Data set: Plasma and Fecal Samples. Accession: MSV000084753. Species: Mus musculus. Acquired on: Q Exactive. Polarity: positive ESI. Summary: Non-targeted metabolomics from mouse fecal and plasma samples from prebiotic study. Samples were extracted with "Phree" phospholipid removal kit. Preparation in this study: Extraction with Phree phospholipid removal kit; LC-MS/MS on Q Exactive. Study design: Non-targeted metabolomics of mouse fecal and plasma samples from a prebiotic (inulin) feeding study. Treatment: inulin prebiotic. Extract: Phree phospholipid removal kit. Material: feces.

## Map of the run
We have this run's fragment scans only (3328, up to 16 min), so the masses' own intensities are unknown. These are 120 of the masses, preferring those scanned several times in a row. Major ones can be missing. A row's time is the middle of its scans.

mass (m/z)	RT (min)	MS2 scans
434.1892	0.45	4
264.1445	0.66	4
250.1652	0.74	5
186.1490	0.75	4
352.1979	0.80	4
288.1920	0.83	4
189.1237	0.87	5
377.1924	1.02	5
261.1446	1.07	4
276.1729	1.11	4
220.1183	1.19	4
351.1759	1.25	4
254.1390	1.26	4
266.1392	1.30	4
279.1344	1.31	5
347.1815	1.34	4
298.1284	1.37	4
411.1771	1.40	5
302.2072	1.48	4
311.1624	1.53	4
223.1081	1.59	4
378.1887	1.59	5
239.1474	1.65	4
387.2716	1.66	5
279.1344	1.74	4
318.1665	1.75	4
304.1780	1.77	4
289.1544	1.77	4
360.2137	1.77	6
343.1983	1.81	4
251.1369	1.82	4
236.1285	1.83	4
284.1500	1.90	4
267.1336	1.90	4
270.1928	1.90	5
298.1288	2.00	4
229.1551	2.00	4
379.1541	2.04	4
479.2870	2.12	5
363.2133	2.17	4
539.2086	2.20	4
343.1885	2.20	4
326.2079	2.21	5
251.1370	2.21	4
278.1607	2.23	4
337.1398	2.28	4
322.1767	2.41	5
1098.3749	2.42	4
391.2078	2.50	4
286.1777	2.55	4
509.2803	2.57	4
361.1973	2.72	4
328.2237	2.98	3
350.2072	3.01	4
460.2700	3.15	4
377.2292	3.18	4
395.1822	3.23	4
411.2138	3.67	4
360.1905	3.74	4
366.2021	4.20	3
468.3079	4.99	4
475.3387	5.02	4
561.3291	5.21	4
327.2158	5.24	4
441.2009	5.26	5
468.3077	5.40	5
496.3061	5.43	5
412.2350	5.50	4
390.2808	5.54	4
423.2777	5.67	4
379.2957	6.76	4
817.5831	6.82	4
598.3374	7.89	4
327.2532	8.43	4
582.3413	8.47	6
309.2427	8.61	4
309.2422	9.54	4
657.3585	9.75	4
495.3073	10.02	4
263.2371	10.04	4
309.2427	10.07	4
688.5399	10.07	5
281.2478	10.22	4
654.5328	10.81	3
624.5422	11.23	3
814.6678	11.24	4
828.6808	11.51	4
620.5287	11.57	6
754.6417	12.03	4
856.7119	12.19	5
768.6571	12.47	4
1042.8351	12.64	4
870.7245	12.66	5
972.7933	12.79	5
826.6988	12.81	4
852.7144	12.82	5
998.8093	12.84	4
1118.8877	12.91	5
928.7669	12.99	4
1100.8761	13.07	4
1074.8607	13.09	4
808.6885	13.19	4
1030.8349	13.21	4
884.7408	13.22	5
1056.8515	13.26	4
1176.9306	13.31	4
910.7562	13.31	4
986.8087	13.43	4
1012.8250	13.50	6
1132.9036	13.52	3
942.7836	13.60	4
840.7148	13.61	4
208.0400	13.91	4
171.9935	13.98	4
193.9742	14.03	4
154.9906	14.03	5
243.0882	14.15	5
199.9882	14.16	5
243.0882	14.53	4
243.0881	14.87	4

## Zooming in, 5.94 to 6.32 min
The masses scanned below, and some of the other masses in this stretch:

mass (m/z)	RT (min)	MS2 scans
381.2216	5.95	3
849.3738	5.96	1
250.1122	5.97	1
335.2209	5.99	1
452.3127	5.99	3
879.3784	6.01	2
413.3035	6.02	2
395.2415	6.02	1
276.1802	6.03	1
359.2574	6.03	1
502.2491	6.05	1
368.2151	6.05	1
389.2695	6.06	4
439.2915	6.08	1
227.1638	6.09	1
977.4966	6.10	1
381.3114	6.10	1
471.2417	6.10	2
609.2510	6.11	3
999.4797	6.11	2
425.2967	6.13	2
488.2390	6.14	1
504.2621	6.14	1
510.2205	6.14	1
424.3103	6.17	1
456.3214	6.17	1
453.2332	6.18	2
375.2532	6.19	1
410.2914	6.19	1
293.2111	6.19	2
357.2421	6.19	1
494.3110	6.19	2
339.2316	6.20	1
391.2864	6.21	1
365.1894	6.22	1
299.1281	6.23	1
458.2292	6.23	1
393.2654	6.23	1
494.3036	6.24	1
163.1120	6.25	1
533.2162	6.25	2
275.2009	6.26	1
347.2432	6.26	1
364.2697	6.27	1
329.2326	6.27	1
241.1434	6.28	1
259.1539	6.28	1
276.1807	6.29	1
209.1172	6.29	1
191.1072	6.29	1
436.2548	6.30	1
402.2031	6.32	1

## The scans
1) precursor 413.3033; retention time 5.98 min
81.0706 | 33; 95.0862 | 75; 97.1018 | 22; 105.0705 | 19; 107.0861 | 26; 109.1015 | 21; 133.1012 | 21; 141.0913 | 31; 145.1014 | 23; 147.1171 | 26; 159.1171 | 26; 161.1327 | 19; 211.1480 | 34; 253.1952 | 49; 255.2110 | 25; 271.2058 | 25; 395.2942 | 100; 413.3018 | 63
Mass differences fit H2O to 395.2942. Small ions: 161.1327 C12H17+, 159.1171 C12H15+, 147.1171 C11H15+, 145.1014 C11H13+, 141.0913 C8H13O2+, 133.1012 C10H13+, 109.1015 C8H13+, 107.0861 C8H11+, 105.0705 C8H9+, 97.1018 C7H13+, 95.0862 C7H11+, 81.0706 C6H9+. No formula scored well. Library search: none.

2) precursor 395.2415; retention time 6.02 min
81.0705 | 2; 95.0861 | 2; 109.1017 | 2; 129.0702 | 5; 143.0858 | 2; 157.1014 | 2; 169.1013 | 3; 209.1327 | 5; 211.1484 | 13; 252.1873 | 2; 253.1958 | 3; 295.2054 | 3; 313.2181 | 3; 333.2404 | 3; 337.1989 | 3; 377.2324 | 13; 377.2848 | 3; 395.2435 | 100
Best ion formula, uncertain: C20H36NaO6+. This scan alone may not settle the call. (p = 0.66).
Peaks:
81.0705 C6H9+
95.0861 C7H11+
109.1017 C8H13+
129.0702 C10H9+
143.0858 C11H11+
157.1014 C12H13+
169.1013 C13H13+
209.1327 C16H17+
211.1484 C16H19+
252.1873 C19H24+•
253.1958 C19H25+
333.2404 C19H34NaO3+ loss of CH2O3
337.1989 C17H30NaO5+ loss of C3H6O
377.2324 C20H34NaO5+ loss of H2O
395.2435 C20H36NaO6+ (precursor)

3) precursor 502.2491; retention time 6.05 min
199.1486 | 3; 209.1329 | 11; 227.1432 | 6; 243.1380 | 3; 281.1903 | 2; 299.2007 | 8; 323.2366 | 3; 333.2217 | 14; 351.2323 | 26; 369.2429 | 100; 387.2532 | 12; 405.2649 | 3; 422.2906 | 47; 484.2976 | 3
The ion is C24H40NO8S+.

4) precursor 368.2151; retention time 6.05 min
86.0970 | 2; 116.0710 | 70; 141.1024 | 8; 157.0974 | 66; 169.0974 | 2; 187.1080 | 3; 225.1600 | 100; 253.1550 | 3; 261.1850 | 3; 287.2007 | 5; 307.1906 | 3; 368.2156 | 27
Best ion formula, uncertain: C20H31O6+. The selected precursor is its M+1 isotope peak.

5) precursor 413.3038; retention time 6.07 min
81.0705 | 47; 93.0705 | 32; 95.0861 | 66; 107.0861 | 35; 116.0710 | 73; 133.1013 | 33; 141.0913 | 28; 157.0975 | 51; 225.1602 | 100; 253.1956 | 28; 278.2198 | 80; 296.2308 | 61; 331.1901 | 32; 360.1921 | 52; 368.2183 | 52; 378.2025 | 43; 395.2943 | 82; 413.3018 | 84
Mass differences fit H2O to 395.2943. Small ions: 157.0975 C7H13N2O2+, 141.0913 C8H13O2+, 133.1013 C10H13+, 116.0710 C5H10NO2+, 107.0861 C8H11+, 95.0861 C7H11+, 93.0705 C7H9+, 81.0705 C6H9+. No formula scored well. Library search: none.

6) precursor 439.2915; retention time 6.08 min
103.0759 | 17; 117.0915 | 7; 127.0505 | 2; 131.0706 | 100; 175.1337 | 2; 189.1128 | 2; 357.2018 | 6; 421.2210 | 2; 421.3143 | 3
Ion C21H43O9+, likely [M+H]+ of C21H42O9; structure open. (p = 0.86).
Structure candidates for C21H42O9 [M+H]+, most likely first:
CC(O)COC(C)COC(C)COC(C)COC(C)COC(C)COC(C)C(=O)O (in silico) 15%
CC(O)COC(C)COC(C)COC(C)COC(C)COC(C)COCCC(=O)O 9%
other 76%
Peaks:
103.0759 C5H11O2+
117.0915 C6H13O2+
131.0706 C6H11O3+

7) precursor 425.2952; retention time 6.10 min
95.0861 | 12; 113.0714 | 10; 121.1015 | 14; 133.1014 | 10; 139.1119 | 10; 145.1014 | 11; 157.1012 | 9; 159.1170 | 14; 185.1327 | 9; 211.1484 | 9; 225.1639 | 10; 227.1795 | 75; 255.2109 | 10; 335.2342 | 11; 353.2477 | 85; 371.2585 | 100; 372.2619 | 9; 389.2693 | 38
Small ions: 159.1170 C12H15+, 157.1012 C12H13+, 145.1014 C11H13+, 133.1014 C10H13+, 121.1015 C9H13+, 113.0714 C5H9N2O+, 95.0861 C7H11+. No formula scored well. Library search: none.

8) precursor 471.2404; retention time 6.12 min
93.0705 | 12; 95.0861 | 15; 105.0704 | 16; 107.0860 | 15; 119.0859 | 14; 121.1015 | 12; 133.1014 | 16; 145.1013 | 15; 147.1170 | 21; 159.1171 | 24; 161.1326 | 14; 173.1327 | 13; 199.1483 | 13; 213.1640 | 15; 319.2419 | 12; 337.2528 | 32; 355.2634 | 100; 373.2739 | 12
Best ion formula, uncertain: C24H39O7S+. (p = 0.74). Likely class: Steroids and steroid derivatives.
Peaks:
93.0705 C7H9+
95.0861 C7H11+
105.0704 C8H9+
107.0860 C8H11+
119.0859 C9H11+
121.1015 C9H13+
133.1014 C10H13+
145.1013 C11H13+
147.1170 C11H15+
159.1171 C12H15+
161.1326 C12H17+
173.1327 C13H17+
199.1483 C15H19+
213.1640 C16H21+
373.2739 C24H37O3+ loss of H2O4S

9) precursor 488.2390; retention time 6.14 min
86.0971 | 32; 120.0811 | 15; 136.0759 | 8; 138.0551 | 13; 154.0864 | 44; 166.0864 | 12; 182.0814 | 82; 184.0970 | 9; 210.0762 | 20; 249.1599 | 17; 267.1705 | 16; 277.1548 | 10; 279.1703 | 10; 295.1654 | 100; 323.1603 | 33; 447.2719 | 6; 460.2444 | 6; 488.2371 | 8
Ranked ion formulas (unconfirmed): C25H34N3O7+, score 0.70. Top candidate: [M+H]+ of C25H33N3O7. Assuming C25H34N3O7+: peaks explained: 460.2444 C24H34N3O6+, 323.1603 C16H23N2O5+, 295.1654 C15H23N2O4+, 279.1703 C15H23N2O3+, 277.1548 C15H21N2O3+, 267.1705 C14H23N2O3+, 249.1599 C14H21N2O2+, 210.0762 C10H12NO4+, 184.0970 C9H14NO3+, 182.0814 C9H12NO3+, 166.0864 C9H12NO2+, 154.0864 C8H12NO2+, 138.0551 C7H8NO2+, 136.0759 C8H10NO+, 120.0811 C8H10N+, 86.0971 C5H12N+. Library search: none.

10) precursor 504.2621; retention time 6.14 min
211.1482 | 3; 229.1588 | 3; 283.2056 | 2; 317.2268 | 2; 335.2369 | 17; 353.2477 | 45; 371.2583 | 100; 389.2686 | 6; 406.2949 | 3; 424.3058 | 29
Best ion formula, uncertain: C24H42NO8S+.

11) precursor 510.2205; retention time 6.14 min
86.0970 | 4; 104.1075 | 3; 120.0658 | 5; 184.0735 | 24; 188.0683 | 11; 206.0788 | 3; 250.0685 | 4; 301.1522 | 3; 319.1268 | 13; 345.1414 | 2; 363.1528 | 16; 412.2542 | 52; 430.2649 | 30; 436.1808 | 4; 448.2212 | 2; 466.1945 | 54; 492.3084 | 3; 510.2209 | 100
Mass differences fit SO3 to 430.2649. Small ions: 120.0658 C4H10NO3+, 104.1075 C5H14NO+, 86.0970 C5H12N+. No formula scored well. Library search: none.

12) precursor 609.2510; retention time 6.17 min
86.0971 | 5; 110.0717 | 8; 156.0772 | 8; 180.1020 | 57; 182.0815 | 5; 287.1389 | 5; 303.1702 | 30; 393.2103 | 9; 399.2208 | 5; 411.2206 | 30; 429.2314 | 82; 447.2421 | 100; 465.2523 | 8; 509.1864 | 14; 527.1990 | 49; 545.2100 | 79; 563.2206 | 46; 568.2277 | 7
Small ions: 156.0772 C6H10N3O2+, 86.0971 C5H12N+. No formula scored well. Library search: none.

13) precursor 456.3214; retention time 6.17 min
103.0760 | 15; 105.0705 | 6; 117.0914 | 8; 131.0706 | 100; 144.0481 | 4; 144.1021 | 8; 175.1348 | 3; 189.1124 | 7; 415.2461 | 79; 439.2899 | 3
Small ions: 131.0706 C6H11O3+, 117.0914 C6H13O2+, 105.0705 C8H9+, 103.0760 C5H11O2+. No formula scored well. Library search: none.

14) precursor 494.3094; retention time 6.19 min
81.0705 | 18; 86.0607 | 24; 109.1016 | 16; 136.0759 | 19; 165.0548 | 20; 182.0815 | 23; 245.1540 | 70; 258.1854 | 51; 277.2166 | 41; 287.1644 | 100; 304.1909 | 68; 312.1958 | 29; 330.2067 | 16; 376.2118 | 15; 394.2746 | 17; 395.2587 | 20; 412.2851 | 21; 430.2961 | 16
Ion C27H44NO7+, likely [M+H]+ of C27H43NO7; structure open. (p = 0.88).
Peaks:
81.0705 C6H9+
86.0607 C4H8NO+
109.1016 C8H13+
136.0759 C8H10NO+
165.0548 C9H9O3+
182.0815 C9H12NO3+
245.1540 C16H21O2+
258.1854 C17H24NO+
277.2166 C18H29O2+
287.1644 C18H23O3+
304.1909 C18H26NO3+ loss of C9H18O4
330.2067 C20H28NO3+ loss of C7H16O4
376.2118 C21H30NO5+ loss of C6H14O2
394.2746 C26H36NO2+
395.2587 C26H35O3+
412.2851 C26H38NO3+
430.2961 C26H40NO4+ loss of CH2O2 + H2O

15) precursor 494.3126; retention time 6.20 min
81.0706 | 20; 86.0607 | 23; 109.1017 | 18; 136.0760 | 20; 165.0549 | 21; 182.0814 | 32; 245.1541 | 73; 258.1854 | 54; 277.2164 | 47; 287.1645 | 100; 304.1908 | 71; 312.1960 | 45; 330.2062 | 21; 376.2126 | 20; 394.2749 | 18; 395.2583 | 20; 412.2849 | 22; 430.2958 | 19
Ion C27H44NO7+, likely [M+H]+ of C27H43NO7; structure open. (p = 0.89).
Peaks:
81.0706 C6H9+
86.0607 C4H8NO+
109.1017 C8H13+
136.0760 C8H10NO+
165.0549 C9H9O3+
182.0814 C9H12NO3+
245.1541 C16H21O2+
258.1854 C17H24NO+
277.2164 C18H29O2+
287.1645 C18H23O3+
304.1908 C18H26NO3+ loss of C9H18O4
330.2062 C20H28NO3+ loss of C7H16O4
376.2126 C21H30NO5+ loss of C6H14O2
394.2749 C26H36NO2+
395.2583 C26H35O3+
412.2849 C26H38NO3+
430.2958 C26H40NO4+ loss of CH2O2 + H2O

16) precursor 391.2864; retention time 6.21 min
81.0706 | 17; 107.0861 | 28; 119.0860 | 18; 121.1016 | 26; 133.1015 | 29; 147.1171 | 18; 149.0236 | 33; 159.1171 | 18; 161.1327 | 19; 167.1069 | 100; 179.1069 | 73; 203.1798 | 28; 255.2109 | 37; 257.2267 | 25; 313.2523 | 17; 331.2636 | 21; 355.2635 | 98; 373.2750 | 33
The ion is C24H39O4+. (p = 0.99). Likely class: Steroids and steroid derivatives.
Peaks:
81.0706 C6H9+
107.0861 C8H11+
119.0860 C9H11+
121.1016 C9H13+
133.1015 C10H13+
147.1171 C11H15+
149.0236 C8H5O3+
159.1171 C12H15+
161.1327 C12H17+
167.1069 C10H15O2+
179.1069 C11H15O2+
203.1798 C15H23+ loss of C9H16O4
255.2109 C19H27+ loss of C5H12O4
257.2267 C19H29+ loss of C5H10O4
313.2523 C22H33O+ loss of C2H6O3
331.2636 C22H35O2+ loss of C2H4O2
355.2635 C24H35O2+ loss of 2 H2O
373.2750 C24H37O3+ loss of H2O

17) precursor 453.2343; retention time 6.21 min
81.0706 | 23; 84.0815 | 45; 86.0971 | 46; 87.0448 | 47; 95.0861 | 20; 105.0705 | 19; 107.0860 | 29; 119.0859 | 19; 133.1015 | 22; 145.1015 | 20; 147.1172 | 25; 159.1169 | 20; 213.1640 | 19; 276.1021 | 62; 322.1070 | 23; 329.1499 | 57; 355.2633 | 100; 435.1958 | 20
Small ions: 159.1169 C12H15+, 147.1172 C11H15+, 145.1015 C11H13+, 133.1015 C10H13+, 119.0859 C9H11+, 107.0860 C8H11+, 105.0705 C8H9+, 95.0861 C7H11+, 87.0448 C4H7O2+, 86.0971 C5H12N+, 84.0815 C5H10N+, 81.0706 C6H9+. No formula scored well. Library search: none.

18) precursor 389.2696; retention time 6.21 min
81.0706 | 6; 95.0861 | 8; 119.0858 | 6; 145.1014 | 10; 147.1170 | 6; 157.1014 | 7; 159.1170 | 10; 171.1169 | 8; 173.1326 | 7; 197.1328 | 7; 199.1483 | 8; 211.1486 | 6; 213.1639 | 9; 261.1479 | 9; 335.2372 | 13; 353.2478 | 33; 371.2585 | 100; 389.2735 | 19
The ion is C24H37O4+. (p = 1.00). Likely class: Steroids and steroid derivatives.
Peaks:
81.0706 C6H9+
95.0861 C7H11+
119.0858 C9H11+
145.1014 C11H13+
147.1170 C11H15+
157.1014 C12H13+
159.1170 C12H15+
171.1169 C13H15+
173.1326 C13H17+
197.1328 C15H17+ loss of C9H20O4
199.1483 C15H19+ loss of C9H18O4
211.1486 C16H19+ loss of C8H18O4
213.1639 C16H21+ loss of C8H16O4
261.1479 C16H21O3+ loss of C8H16O
335.2372 C24H31O+ loss of 3 H2O
353.2478 C24H33O2+ loss of 2 H2O
371.2585 C24H35O3+ loss of H2O
389.2735 C24H37O4+ (precursor)

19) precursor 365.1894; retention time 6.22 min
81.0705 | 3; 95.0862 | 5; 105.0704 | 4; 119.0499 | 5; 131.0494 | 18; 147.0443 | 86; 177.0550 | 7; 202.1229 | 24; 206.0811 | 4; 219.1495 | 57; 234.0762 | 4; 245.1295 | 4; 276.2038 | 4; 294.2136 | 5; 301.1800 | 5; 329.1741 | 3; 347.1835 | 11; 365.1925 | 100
Small ions: 105.0704 C8H9+, 95.0862 C7H11+. Ranked ion formulas (unconfirmed): C19H29N2O3S+, score 0.45. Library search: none.

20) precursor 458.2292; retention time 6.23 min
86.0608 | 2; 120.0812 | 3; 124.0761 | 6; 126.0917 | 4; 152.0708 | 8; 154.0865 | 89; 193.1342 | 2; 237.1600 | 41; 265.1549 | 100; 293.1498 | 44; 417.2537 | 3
Ranked ion formulas (unconfirmed): C24H32N3O6+, score 0.61. Top candidate: [M+H]+ of C24H31N3O6. Assuming C24H32N3O6+: fragments: 293.1498 C15H21N2O4+, 265.1549 C14H21N2O3+, 237.1600 C13H21N2O2+, 154.0865 C8H12NO2+, 152.0708 C8H10NO2+, 126.0917 C7H12NO+, 124.0761 C7H10NO+. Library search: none.

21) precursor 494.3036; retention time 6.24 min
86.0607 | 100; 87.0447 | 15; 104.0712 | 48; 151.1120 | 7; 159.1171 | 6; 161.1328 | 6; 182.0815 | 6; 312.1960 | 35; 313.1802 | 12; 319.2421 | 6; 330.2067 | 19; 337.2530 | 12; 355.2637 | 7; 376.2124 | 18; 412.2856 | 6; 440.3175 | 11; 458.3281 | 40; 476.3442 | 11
Mass differences fit HCl to 458.3281. Small ions: 161.1328 C12H17+, 159.1171 C12H15+, 151.1120 C10H15O+, 104.0712 C4H10NO2+, 87.0447 C4H7O2+, 86.0607 C4H8NO+. No formula scored well. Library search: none.

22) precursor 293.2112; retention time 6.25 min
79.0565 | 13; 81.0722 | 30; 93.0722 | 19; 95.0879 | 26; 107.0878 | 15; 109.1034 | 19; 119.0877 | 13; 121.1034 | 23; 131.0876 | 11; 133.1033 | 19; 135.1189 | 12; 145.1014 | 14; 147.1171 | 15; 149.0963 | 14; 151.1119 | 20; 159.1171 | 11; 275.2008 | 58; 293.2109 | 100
The ion is C18H29O3+. This scan alone may not settle the call.

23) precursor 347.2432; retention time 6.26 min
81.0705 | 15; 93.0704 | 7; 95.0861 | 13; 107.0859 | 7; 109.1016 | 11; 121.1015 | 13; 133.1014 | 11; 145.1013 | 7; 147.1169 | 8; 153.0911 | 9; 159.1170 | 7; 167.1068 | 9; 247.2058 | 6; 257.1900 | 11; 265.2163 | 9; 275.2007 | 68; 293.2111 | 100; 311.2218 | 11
Ion C18H35O6+, likely [M+H]+ of C18H34O6; structure open. (p = 0.99). Likely class: Fatty Acyls.
Peaks:
81.0705 C6H9+
93.0704 C7H9+
95.0861 C7H11+
107.0859 C8H11+
109.1016 C8H13+
121.1015 C9H13+
133.1014 C10H13+
145.1013 C11H13+
147.1169 C11H15+
153.0911 C9H13O2+
159.1170 C12H15+
167.1068 C10H15O2+
247.2058 C17H27O+
257.1900 C18H25O+
265.2163 C17H29O2+
275.2007 C18H27O2+
293.2111 C18H29O3+ loss of 3 H2O
311.2218 C18H31O4+ loss of 2 H2O

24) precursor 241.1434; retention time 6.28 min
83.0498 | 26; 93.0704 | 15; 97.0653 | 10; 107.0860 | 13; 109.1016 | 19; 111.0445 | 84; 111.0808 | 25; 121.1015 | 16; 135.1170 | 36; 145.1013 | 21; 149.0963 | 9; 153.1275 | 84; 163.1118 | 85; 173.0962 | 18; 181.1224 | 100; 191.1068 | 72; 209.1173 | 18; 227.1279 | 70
Ion C13H21O4+, likely [M+H]+ of C13H20O4; structure open. (p = 0.72).
Structure candidates for C13H20O4 [M+H]+, most likely first:
methyl 7-(3-hydroxy-5-oxocyclopenten-1-yl)heptanoate, COC(=O)CCCCCCC1=CC(O)CC1=O 9%
methyl 7-(2,5-dioxocyclopentyl)heptanoate, COC(=O)CCCCCCC1C(=O)CCC1=O 9%
methyl 7-(2-methyl-5-oxo-2H-furan-4-yl)heptanoate, COC(=O)CCCCCCC1=CC(C)OC1=O 4%
methyl 7-(4-hydroxy-5-oxocyclopenten-1-yl)heptanoate, COC(=O)CCCCCCC1=CCC(O)C1=O 4%
other 74%
Peaks:
83.0498 C5H7O+ loss of C8H14O3
93.0704 C7H9+ loss of C6H12O4
97.0653 C6H9O+ loss of C7H12O3
107.0860 C8H11+ loss of C5H10O4
109.1016 C8H13+ loss of C5H8O4
111.0445 C6H7O2+ loss of C7H14O2
111.0808 C7H11O+ loss of C6H10O3
121.1015 C9H13+ loss of C4H8O4
135.1170 C10H15+ loss of C3H6O4
145.1013 C11H13+
149.0963 C10H13O+ loss of C3H8O3
153.1275 C10H17O+ loss of C3H4O3
163.1118 C11H15O+ loss of C2H6O3
173.0962 C12H13O+
181.1224 C11H17O2+ loss of C2H4O2
191.1068 C12H15O2+
209.1173 C12H17O3+ loss of CH4O
227.1279 C12H19O4+ loss of CH2

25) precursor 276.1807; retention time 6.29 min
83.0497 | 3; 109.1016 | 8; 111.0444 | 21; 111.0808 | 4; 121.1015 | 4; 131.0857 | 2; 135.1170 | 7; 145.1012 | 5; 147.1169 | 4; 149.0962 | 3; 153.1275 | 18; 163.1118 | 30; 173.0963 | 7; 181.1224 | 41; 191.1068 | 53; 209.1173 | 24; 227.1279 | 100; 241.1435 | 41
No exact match. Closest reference: 4-Oxododecanedioic acid, O=C(O)CCCCCCCC(=O)CCC(=O)O ([M+NH4]+ 262.1649), shifted by +14.0157 (+CH2). Likely C13H22O5, observed as [M+NH4]+. The link is tentative.
Peaks:
83.0497 C5H7O+ loss of C8H19NO4
109.1016 C8H13+ loss of C5H13NO5
111.0444 C6H7O2+
111.0808 C7H11O+ loss of C6H15NO4
121.1015 C9H13+
131.0857 C10H11+
135.1170 C10H15+
145.1012 C11H13+
147.1169 C11H15+
149.0962 C10H13O+
153.1275 C10H17O+ loss of C3H9NO4
163.1118 C11H15O+
173.0963 C12H13O+
181.1224 C11H17O2+
191.1068 C12H15O2+
209.1173 C12H17O3+
227.1279 C12H19O4+
241.1435 C13H21O4+ loss of H2O + NH3

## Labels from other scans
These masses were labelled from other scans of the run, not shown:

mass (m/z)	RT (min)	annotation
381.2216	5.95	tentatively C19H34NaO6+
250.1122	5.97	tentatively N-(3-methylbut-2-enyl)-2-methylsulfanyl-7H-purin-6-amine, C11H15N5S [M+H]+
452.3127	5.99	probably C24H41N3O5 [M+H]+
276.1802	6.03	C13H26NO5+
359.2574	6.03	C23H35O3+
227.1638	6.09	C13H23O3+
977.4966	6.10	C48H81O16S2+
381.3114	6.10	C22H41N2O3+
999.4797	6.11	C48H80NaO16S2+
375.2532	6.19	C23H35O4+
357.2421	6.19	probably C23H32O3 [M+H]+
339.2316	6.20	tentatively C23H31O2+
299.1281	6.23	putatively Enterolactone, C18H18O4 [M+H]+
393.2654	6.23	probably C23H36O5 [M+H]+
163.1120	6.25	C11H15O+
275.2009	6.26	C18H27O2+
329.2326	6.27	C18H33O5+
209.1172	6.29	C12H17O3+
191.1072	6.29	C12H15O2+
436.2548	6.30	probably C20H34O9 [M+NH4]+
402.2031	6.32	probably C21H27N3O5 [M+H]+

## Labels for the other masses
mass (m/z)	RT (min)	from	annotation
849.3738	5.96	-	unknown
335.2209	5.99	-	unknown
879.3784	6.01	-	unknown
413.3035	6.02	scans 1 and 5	unknown
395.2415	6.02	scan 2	tentatively C20H36NaO6+
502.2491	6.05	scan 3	probably C24H40NO8S+
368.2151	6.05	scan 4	perhaps an isotope peak of C20H31O6+
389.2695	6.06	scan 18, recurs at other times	C24H37O4+ (perhaps background, or a peak's tail)
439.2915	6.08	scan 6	probably C21H42O9 [M+H]+
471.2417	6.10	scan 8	tentatively C24H39O7S+
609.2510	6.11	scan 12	unknown
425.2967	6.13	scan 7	unknown
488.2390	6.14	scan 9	unknown
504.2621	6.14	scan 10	tentatively C24H42NO8S+
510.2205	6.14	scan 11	unknown
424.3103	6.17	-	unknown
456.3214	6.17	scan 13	unknown
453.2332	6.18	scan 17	unknown
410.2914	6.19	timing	probably [M+NH4]+ of the molecule that gives 393.2654 (C23H36O5)
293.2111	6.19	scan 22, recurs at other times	probably C18H29O3+ (perhaps background, or a peak's tail)
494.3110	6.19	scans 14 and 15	probably C27H43NO7 [M+H]+
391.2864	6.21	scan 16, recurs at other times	C24H39O4+ (perhaps background, or a peak's tail)
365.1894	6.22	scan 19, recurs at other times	unknown (perhaps background, or a peak's tail)
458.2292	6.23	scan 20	unknown
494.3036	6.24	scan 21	unknown
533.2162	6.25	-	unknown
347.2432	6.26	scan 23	probably C18H34O6 [M+H]+
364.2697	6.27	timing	probably [M+NH4]+ of the molecule that gives 347.2432 (C18H34O6)
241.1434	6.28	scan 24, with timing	probably [M+H-H2O]+ of the molecule that gives 276.1807 (C13H22O5)
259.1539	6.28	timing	probably [M+H]+ of the molecule that gives 276.1807 (C13H22O5)
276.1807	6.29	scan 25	probably C13H22O5 [M+NH4]+

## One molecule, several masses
- At 6.23 min, 2 masses probably come from one molecule, C23H36O5: 393.2654 [M+H]+ and 410.2914 [M+NH4]+.
- At 6.26 min, 2 masses probably come from one molecule, C18H34O6: 347.2432 [M+H]+ and 364.2697 [M+NH4]+.
- At 6.29 min, 3 masses probably come from one molecule, C13H22O5: 276.1807 [M+NH4]+, 259.1539 [M+H]+ and 241.1434 [M+H-H2O]+.